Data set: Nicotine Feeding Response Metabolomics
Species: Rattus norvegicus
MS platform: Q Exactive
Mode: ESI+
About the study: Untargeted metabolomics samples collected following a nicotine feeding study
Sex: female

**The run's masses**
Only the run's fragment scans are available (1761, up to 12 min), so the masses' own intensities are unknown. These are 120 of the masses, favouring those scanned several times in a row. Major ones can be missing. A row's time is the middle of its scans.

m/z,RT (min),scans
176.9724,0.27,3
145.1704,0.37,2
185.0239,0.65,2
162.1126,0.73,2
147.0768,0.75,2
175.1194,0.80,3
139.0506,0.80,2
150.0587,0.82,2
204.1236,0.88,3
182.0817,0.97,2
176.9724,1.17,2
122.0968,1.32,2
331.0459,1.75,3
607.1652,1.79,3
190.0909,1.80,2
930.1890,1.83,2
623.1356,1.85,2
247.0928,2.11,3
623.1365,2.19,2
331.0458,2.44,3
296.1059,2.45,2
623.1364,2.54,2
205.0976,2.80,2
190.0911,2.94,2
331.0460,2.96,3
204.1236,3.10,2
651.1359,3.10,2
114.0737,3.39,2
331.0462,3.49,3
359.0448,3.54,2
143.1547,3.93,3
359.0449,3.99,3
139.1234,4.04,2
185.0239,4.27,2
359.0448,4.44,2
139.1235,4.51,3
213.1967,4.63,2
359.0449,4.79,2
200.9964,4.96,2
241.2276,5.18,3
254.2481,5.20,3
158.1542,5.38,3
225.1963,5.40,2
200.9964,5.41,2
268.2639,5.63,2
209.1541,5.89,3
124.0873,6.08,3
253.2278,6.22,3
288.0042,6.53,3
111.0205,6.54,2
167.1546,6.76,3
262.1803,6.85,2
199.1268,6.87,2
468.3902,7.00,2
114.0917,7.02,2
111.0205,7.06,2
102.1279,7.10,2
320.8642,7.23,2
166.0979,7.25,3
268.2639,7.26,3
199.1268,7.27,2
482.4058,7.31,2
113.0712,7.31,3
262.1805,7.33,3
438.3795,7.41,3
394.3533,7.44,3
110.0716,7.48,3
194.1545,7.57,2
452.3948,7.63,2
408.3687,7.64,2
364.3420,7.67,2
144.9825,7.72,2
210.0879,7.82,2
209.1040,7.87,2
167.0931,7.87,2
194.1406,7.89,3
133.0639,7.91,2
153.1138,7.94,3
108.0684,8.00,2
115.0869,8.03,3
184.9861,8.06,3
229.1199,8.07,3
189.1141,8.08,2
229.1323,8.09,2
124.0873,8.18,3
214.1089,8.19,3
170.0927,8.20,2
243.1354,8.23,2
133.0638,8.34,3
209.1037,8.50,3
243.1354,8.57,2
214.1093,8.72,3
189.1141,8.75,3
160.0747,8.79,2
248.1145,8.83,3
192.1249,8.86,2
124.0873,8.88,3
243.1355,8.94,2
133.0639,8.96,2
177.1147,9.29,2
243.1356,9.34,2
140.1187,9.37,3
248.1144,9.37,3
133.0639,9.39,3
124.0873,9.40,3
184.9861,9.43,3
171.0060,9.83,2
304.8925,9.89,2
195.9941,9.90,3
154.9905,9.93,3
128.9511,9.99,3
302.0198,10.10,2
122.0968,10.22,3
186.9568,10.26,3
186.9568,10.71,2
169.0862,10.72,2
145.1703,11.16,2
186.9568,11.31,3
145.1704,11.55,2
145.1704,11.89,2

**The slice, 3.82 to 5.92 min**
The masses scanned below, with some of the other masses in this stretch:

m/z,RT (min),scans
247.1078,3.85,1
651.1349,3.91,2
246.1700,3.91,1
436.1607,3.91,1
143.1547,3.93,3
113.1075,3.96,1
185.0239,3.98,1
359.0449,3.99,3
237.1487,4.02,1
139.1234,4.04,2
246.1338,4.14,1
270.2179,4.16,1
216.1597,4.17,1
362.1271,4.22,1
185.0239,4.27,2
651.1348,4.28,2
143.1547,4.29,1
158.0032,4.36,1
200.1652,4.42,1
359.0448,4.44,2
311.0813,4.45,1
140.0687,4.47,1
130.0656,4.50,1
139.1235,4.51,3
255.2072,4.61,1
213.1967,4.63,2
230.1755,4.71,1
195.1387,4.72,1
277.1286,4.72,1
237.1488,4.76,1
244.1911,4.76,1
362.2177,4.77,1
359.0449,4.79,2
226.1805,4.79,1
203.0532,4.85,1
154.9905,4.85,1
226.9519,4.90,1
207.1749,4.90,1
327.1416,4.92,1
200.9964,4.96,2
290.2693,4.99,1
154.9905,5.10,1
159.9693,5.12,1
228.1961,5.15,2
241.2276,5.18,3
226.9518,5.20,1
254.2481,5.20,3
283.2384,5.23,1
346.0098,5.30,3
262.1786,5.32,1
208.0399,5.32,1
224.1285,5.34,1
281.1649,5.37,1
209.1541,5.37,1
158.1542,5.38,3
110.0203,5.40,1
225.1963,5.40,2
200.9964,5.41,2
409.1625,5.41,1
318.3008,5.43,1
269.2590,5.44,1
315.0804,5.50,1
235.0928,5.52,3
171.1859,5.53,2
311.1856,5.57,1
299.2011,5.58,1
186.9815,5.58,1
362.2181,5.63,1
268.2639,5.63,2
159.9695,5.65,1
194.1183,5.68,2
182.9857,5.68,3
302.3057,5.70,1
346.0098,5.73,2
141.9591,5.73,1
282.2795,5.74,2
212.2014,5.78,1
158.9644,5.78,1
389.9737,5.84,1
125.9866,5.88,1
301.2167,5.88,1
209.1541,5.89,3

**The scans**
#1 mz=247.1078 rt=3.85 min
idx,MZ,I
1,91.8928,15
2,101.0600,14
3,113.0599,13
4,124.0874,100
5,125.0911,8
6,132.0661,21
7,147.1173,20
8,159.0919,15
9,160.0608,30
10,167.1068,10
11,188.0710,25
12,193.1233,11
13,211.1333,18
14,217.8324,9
Ion formula probably C13H15N2O3+.

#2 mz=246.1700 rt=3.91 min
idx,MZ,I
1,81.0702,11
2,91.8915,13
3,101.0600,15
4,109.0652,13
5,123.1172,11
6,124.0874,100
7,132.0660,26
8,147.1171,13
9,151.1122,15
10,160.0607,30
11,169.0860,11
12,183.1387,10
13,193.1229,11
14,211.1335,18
Ion formula probably C12H24NO4+.
Peak formulas, by exact mass:
81.0702 C6H9+ (C6H15NO4 lost)
101.0600 C5H9O2+ (C7H15NO2 lost)
109.0652 C7H9O+
123.1172 C9H15+ (C3H9NO4 lost)
147.1171 C11H15+
151.1122 C10H15O+
160.0607 C6H10NO4+ (C6H14 lost)
169.0860 C9H13O3+
183.1387 C11H19O2+ (CH5NO2 lost)
193.1229 C12H17O2+ (2 H2O + NH3 lost)
211.1335 C12H19O3+ (H2O + NH3 lost)

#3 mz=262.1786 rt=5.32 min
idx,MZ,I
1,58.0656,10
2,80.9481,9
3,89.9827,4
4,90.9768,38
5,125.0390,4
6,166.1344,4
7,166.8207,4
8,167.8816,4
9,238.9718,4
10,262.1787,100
Likely inorganic or metal-containing ion. A better scan would help confirm this.

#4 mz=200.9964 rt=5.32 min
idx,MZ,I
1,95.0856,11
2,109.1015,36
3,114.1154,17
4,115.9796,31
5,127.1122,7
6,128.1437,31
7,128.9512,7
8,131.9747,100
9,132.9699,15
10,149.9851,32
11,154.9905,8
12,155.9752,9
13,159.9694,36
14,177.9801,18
Likely inorganic or metal-containing ion.

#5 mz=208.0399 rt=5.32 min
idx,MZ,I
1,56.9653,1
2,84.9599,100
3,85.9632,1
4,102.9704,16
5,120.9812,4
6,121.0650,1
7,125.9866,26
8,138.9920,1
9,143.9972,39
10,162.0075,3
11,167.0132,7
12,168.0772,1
Probably not a sample metabolite as such: calcium adduct ion, CaC7H10N3O2+.

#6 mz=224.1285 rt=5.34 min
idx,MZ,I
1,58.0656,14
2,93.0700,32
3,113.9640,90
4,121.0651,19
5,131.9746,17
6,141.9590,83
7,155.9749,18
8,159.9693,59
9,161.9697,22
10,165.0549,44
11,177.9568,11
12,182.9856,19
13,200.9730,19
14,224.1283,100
Ion formula probably C12H18NO3+. The call may need more than this one scan. Much of the strong signal is not assigned to this ion.

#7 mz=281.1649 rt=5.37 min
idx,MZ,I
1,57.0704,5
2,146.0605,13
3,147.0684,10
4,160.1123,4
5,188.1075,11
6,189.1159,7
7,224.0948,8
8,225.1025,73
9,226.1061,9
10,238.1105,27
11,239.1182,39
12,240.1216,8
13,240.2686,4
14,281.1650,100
Ion formula probably C18H21N2O+.
Peak formulas, by exact mass:
57.0704 C4H9+
146.0605 C9H8NO+ (C9H13N lost)
147.0684 C9H9NO+•
160.1123 C11H14N+ (C7H7NO lost)
188.1075 C12H14NO+ (C6H7N lost)
224.0948 C14H12N2O+•
225.1025 C14H13N2O+ (C4H8 lost)
238.1105 C15H14N2O+•
239.1182 C15H15N2O+ (C3H6 lost)
281.1650 precursor

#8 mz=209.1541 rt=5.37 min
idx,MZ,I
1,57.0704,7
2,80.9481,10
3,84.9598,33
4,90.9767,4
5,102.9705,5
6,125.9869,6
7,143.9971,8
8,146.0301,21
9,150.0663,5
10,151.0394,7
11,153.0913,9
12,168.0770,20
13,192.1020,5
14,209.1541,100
Composition C13H21O2+; not identified further. A better scan would help confirm this.

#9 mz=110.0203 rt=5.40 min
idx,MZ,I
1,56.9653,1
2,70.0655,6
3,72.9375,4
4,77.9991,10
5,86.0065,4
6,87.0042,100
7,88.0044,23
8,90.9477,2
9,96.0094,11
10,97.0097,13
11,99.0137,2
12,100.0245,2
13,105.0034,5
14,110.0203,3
Likely inorganic or metal-containing ion.

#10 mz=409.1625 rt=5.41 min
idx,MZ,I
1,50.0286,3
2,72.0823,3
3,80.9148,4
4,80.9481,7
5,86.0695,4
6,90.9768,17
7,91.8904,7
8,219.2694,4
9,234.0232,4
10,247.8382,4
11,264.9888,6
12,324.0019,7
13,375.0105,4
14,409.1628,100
Ion formula probably C22H26NaO6+. A better scan would help confirm this.

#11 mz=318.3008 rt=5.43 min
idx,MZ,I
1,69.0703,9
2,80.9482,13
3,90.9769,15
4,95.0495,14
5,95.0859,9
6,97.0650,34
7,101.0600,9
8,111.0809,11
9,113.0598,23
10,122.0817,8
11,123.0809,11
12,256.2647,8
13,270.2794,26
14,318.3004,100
Ion formula probably C18H40NO3+.
Peak formulas, by exact mass:
69.0703 C5H9+
95.0495 C6H7O+
95.0859 C7H11+
97.0650 C6H9O+
101.0600 C5H9O2+
111.0809 C7H11O+
113.0598 C6H9O2+
122.0817 C4H12NO3+ (C14H28 lost)
123.0809 C8H11O+
256.2647 C16H34NO+ (C2H6O2 lost)
270.2794 C17H36NO+ (CH4O2 lost)
318.3004 precursor

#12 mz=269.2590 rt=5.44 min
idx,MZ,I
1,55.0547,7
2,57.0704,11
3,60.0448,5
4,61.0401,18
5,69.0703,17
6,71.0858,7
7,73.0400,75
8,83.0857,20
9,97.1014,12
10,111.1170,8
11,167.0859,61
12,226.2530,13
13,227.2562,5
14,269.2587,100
Ion formula probably C16H33N2O+. A better scan would help confirm this.
Peak formulas, by exact mass:
55.0547 C4H7+
57.0704 C4H9+
60.0448 C2H6NO+
69.0703 C5H9+
71.0858 C5H11+ (C11H22N2O lost)
73.0400 C2H5N2O+ (C14H28 lost)
83.0857 C6H11+ (C10H22N2O lost)
97.1014 C7H13+ (C9H20N2O lost)
111.1170 C8H15+ (C8H18N2O lost)
226.2530 C15H32N+ (HNCO lost)
269.2587 precursor

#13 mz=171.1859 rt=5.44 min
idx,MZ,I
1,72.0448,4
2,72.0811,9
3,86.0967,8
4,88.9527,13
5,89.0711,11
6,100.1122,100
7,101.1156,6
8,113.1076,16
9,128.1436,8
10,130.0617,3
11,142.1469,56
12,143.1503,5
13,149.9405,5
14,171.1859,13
Likely formula C10H22N2 ([M+H]+, ion C10H23N2+).
Peak formulas, by exact mass:
72.0811 C4H10N+ (C6H13N lost)
86.0967 C5H12N+ (C5H11N lost)
100.1122 C6H14N+ (C4H9N lost)
113.1076 C6H13N2+ (C4H10 lost)
128.1436 C8H18N+ (C2H5N lost)
171.1859 precursor
Possible structures for C10H22N2 [M+H]+ (probability):
N,N,N',N'-tetraethylethene-1,2-diamine, CCN(C=CN(CC)CC)CC: 0.15
other: 0.85

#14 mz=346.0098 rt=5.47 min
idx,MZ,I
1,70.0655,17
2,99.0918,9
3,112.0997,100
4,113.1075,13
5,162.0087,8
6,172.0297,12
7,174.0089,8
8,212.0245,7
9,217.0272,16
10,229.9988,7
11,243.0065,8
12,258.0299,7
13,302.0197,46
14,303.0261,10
Precursor loses CO2 to 302.0197. Low-mass fragments fit 113.1075 C6H13N2+, 99.0918 C5H11N2+, 70.0655 C4H8N+. Possible markers: 70.0655 (proline immonium). No formula scored well. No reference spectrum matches.

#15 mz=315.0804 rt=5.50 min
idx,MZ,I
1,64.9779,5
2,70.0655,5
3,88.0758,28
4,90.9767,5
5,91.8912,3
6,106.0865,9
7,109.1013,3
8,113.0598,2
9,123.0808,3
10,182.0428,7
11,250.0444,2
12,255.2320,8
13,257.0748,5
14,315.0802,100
Likely EDTA, O=C(O)CN(CCN(CC(=O)O)CC(=O)O)CC(=O)O (C10H16N2O8, [M+Na]+).
Peak formulas, by exact mass:
70.0655 C4H8N+
88.0758 C4H10NO+
106.0865 C4H12NO2+
109.1013 C8H13+
113.0598 C6H9O2+
123.0808 C8H11O+ (C2H5N2NaO7 lost)
182.0428 C6H9NNaO4+ (C4H7NO4 lost)
257.0748 C8H14N2NaO6+ (C2H2O2 lost)
315.0802 precursor
Possible structures for C10H16N2O8 [M+Na]+ (probability):
EDTA, O=C(O)CN(CCN(CC(=O)O)CC(=O)O)CC(=O)O: 0.79
O=CC(O)N(CCN(CC(=O)O)CC(=O)O)CC(=O)O: 0.06
C=C(OO)N(CCN(CC(=O)O)CC(=O)O)C(=C)OO: 0.04
other: 0.11

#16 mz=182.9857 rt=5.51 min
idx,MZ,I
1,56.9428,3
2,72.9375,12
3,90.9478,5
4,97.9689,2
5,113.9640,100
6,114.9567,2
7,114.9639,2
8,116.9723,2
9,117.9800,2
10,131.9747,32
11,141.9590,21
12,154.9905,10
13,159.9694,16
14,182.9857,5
Likely inorganic or metal-containing ion.

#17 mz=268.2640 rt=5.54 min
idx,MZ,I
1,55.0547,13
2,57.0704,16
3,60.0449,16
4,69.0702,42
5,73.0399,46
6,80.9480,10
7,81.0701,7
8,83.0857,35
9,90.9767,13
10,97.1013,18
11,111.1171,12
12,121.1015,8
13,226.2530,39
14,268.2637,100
Ion formula probably C17H34NO+. The call may need more than this one scan.
Peak formulas, by exact mass:
55.0547 C4H7+
57.0704 C4H9+
60.0449 C2H6NO+
69.0702 C5H9+ (C12H25NO lost)
81.0701 C6H9+ (C11H25NO lost)
83.0857 C6H11+ (C11H23NO lost)
97.1013 C7H13+ (C10H21NO lost)
111.1171 C8H15+ (C9H19NO lost)
121.1015 C9H13+
226.2530 C15H32N+ (C2H2O lost)
268.2637 precursor
Possible structures (probability):
CCCCCCCCCCCCCC(O)CNC(C)=O as [M+H-H2O]+ (in silico): 0.05
CCCCCCCCCCCCC(O)C(C)NC(C)=O as [M+H-H2O]+ (in silico): 0.03
N-[(E)-pentadec-2-enyl]acetamide, CCCCCCCCCCCCC=CCNC(C)=O as [M+H]+: 0.03
other: 0.89

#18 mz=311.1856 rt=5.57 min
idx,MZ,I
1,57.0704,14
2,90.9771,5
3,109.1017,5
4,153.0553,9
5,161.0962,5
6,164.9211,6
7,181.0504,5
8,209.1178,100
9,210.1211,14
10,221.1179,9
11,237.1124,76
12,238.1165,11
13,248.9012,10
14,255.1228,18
Likely formula C17H26O5 ([M+H]+, ion C17H27O5+).
Peak formulas, by exact mass:
57.0704 C4H9+
109.1017 C8H13+
153.0553 C8H9O3+ (C9H18O2 lost)
161.0962 C11H13O+ (C6H14O4 lost)
181.0504 C9H9O4+ (C8H18O lost)
209.1178 C12H17O3+ (C5H10O2 lost)
221.1179 C13H17O3+ (C4H10O2 lost)
237.1124 C13H17O4+ (C4H10O lost)
255.1228 C13H19O5+ (C4H8 lost)

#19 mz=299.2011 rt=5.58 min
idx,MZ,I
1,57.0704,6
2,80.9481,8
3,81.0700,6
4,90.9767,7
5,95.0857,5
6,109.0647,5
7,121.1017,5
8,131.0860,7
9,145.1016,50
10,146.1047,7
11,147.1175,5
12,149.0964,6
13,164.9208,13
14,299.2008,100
Ion formula probably C20H27O2+.
Peak formulas, by exact mass:
57.0704 C4H9+
81.0700 C6H9+
95.0857 C7H11+
109.0647 C7H9O+ (C13H18O lost)
121.1017 C9H13+ (C11H14O2 lost)
131.0860 C10H11+ (C10H16O2 lost)
145.1016 C11H13+ (C9H14O2 lost)
147.1175 C11H15+ (C9H12O2 lost)
149.0964 C10H13O+ (C10H14O lost)
299.2008 precursor
Possible structures for C20H26O2 [M+H]+ (probability):
COC1=CC2=CCC3C(CCC4(C)C(=O)C5CC5C34)C2CC1: 0.14
CC12CCC3C(CCC4=CC(=O)C5CC5C43C)C1CCC2=O: 0.07
C=C1CC2C3CC=C4C=C(O)CCC4(C)C3CCC2(C)C1=O: 0.07
other: 0.72

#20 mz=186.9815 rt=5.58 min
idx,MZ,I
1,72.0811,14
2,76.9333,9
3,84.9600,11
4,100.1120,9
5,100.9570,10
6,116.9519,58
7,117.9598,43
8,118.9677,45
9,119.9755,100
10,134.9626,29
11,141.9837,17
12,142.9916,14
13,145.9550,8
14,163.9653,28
Likely inorganic or metal-containing ion.

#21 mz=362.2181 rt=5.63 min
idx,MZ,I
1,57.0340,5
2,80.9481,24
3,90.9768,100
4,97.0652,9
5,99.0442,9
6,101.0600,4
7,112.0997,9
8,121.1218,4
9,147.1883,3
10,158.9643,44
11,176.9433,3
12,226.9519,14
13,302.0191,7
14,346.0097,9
Ion formula probably C17H32NO7+. A better scan would help confirm this. Much of the strong signal is not assigned to this ion.

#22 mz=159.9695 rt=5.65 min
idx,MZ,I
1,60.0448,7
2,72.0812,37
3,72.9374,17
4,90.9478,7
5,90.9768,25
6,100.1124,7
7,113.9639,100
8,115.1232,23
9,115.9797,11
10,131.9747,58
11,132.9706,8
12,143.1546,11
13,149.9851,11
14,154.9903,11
Likely inorganic or metal-containing ion.

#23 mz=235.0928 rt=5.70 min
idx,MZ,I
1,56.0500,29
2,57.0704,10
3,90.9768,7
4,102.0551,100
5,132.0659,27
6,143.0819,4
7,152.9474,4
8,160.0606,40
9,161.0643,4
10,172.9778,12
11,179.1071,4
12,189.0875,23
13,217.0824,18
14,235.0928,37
Tentatively Ethylenediaminetriacetic acid, O=C(O)CNCCN(CC(=O)O)CC(=O)O (C8H14N2O6, [M+H]+).
Peak formulas, by exact mass:
56.0500 C3H6N+ (C5H9NO6 lost)
57.0704 C4H9+ (C4H6N2O6 lost)
102.0551 C4H8NO2+ (C4H7NO4 lost)
132.0659 C5H10NO3+ (C3H5NO3 lost)
160.0606 C6H10NO4+ (C2H5NO2 lost)
189.0875 C7H13N2O4+ (CH2O2 lost)
217.0824 C8H13N2O5+ (H2O lost)
235.0928 precursor
Possible structures for C8H14N2O6 [M+H]+ (probability):
Ethylenediaminetriacetic acid, O=C(O)CNCCN(CC(=O)O)CC(=O)O: 0.69
other: 0.31

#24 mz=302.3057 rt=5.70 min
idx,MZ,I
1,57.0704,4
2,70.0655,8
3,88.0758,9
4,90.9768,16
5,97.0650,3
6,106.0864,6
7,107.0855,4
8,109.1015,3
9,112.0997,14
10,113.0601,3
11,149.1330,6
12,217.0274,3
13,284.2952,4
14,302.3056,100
Composition C18H40NO2+; not identified further. Likely class: Fatty Acyls.
Peak formulas, by exact mass:
57.0704 C4H9+
97.0650 C6H9O+
107.0855 C8H11+
109.1015 C8H13+
149.1330 C11H17+
284.2952 C18H38NO+ (H2O lost)
302.3056 precursor

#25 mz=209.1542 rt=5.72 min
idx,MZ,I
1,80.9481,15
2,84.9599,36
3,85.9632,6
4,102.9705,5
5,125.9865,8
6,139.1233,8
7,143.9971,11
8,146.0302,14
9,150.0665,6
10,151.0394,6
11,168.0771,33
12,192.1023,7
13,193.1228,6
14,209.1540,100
Ion formula probably C13H21O2+. The call may need more than this one scan. Much of the strong signal is not assigned to this ion.

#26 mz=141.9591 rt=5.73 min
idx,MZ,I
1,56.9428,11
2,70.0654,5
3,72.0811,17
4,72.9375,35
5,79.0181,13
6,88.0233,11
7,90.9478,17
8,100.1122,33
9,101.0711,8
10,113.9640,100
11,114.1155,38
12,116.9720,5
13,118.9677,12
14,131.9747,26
Likely inorganic or metal-containing ion. A better scan would help confirm this.

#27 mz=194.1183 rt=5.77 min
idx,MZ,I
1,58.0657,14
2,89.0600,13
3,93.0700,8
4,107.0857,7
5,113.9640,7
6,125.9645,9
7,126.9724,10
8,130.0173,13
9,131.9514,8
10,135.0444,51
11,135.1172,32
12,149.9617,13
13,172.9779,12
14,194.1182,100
Likely formula C11H15NO2 ([M+H]+, ion C11H16NO2+). A better scan would help confirm this.
Peak formulas, by exact mass:
58.0657 C3H8N+ (C8H8O2 lost)
93.0700 C7H9+ (C4H7NO2 lost)
107.0857 C8H11+ (C3H5NO2 lost)
135.0444 C8H7O2+ (C3H9N lost)
135.1172 C10H15+ (CHNO2 lost)
194.1182 precursor

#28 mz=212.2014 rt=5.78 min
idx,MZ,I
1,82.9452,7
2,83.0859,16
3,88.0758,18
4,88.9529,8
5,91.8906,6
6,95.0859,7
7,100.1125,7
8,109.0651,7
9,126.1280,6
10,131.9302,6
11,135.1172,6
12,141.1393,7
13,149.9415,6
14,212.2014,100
Ion formula probably C13H26NO+.

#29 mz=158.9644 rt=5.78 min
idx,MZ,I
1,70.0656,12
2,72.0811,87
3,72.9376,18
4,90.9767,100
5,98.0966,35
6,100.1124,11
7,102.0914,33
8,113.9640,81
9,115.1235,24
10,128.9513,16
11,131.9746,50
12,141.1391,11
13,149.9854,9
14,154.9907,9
Likely salt cluster ion.

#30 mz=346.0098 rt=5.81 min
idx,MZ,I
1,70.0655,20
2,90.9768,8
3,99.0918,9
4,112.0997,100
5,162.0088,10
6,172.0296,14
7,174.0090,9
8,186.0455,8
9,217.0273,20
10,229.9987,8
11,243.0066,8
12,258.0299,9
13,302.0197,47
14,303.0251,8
Precursor loses CO2 to 302.0197. Low-mass fragments fit 99.0918 C5H11N2+, 70.0655 C4H8N+. Possible markers: 70.0655 (proline immonium). No formula scored well. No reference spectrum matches.

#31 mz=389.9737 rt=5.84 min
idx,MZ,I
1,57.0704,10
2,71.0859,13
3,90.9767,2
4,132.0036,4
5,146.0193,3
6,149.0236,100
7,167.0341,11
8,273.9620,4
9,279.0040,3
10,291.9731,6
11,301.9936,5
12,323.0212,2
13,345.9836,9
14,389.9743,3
Low-mass fragments fit 71.0859 C5H11+, 57.0704 C4H9+. No formula scored well. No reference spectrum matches.

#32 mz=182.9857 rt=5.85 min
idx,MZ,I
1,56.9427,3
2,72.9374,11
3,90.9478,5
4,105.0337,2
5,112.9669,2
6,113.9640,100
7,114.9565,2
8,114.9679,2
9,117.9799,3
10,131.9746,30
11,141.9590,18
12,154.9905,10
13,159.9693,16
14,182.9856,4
Likely inorganic or metal-containing ion.

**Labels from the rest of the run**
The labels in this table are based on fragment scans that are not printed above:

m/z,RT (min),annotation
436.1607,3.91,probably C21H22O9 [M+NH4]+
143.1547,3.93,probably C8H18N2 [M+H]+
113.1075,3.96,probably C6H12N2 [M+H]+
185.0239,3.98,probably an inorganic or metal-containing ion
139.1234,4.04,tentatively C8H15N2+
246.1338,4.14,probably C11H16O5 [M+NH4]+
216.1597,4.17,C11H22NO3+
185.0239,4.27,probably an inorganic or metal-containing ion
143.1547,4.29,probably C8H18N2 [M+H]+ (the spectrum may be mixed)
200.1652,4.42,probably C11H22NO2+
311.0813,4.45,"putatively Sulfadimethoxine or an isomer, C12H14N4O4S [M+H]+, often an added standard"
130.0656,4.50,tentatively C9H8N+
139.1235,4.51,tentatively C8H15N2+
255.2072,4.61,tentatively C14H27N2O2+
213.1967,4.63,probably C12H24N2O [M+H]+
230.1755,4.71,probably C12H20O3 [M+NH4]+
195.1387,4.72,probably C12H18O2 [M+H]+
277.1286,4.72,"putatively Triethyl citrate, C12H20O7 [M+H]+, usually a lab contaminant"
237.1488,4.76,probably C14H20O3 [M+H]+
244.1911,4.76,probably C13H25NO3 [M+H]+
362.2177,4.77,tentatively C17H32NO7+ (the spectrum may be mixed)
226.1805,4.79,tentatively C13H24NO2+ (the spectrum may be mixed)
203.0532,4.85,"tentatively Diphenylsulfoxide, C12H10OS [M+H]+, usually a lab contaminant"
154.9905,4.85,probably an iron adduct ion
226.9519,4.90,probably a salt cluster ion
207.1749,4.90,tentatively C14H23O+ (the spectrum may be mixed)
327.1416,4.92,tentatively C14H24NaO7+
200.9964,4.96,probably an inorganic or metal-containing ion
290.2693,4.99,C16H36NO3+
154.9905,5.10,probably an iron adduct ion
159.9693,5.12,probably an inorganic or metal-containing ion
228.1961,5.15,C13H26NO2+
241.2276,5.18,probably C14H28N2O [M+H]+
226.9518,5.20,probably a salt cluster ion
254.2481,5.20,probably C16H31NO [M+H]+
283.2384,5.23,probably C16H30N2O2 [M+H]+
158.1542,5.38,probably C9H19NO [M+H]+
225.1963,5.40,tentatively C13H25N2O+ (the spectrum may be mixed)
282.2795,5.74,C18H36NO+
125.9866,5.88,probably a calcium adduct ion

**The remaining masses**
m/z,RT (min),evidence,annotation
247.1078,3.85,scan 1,tentatively C13H15N2O3+
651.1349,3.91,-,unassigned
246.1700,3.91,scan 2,tentatively C12H24NO4+
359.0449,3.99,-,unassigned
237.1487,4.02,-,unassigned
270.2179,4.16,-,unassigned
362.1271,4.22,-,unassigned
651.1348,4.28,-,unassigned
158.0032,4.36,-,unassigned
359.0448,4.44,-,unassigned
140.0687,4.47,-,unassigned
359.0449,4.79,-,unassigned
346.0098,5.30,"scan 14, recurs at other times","unassigned (perhaps background, or a peak's tail)"
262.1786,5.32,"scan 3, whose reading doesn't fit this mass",unassigned
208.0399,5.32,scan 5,probably a calcium adduct ion
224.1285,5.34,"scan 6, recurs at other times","tentatively C12H18NO3+ (the spectrum may be mixed) (perhaps background, or a peak's tail)"
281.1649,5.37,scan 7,tentatively C18H21N2O+
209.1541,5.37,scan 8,probably C13H21O2+
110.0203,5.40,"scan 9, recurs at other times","probably an inorganic or metal-containing ion (perhaps background, or a peak's tail)"
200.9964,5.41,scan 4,probably an inorganic or metal-containing ion
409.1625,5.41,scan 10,tentatively C22H26NaO6+
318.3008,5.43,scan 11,tentatively C18H40NO3+
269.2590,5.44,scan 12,tentatively C16H33N2O+
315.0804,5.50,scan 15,"likely EDTA, C10H16N2O8 [M+Na]+, usually a lab contaminant"
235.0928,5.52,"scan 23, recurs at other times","tentatively Ethylenediaminetriacetic acid, C8H14N2O6 [M+H]+ (perhaps background, or a peak's tail)"
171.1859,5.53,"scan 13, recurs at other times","probably C10H22N2 [M+H]+ (perhaps background, or a peak's tail)"
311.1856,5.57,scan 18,probably C17H26O5 [M+H]+
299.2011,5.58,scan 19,tentatively C20H27O2+
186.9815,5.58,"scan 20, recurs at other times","probably an inorganic or metal-containing ion (perhaps background, or a peak's tail)"
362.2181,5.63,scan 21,tentatively C17H32NO7+ (the spectrum may be mixed)
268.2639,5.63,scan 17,tentatively C17H34NO+
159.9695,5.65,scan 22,probably an inorganic or metal-containing ion
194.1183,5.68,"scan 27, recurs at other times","probably C11H15NO2 [M+H]+ (perhaps background, or a peak's tail)"
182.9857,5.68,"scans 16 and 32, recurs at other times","probably an inorganic or metal-containing ion (perhaps background, or a peak's tail)"
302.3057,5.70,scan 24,C18H40NO2+
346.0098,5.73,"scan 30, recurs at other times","unassigned (perhaps background, or a peak's tail)"
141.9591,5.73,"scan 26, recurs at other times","probably an inorganic or metal-containing ion (perhaps background, or a peak's tail)"
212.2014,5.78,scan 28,tentatively C13H26NO+
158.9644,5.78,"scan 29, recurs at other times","probably a salt cluster ion (perhaps background, or a peak's tail)"
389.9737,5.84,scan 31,unassigned
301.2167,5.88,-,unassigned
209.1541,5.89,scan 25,tentatively C13H21O2+ (the spectrum may be mixed)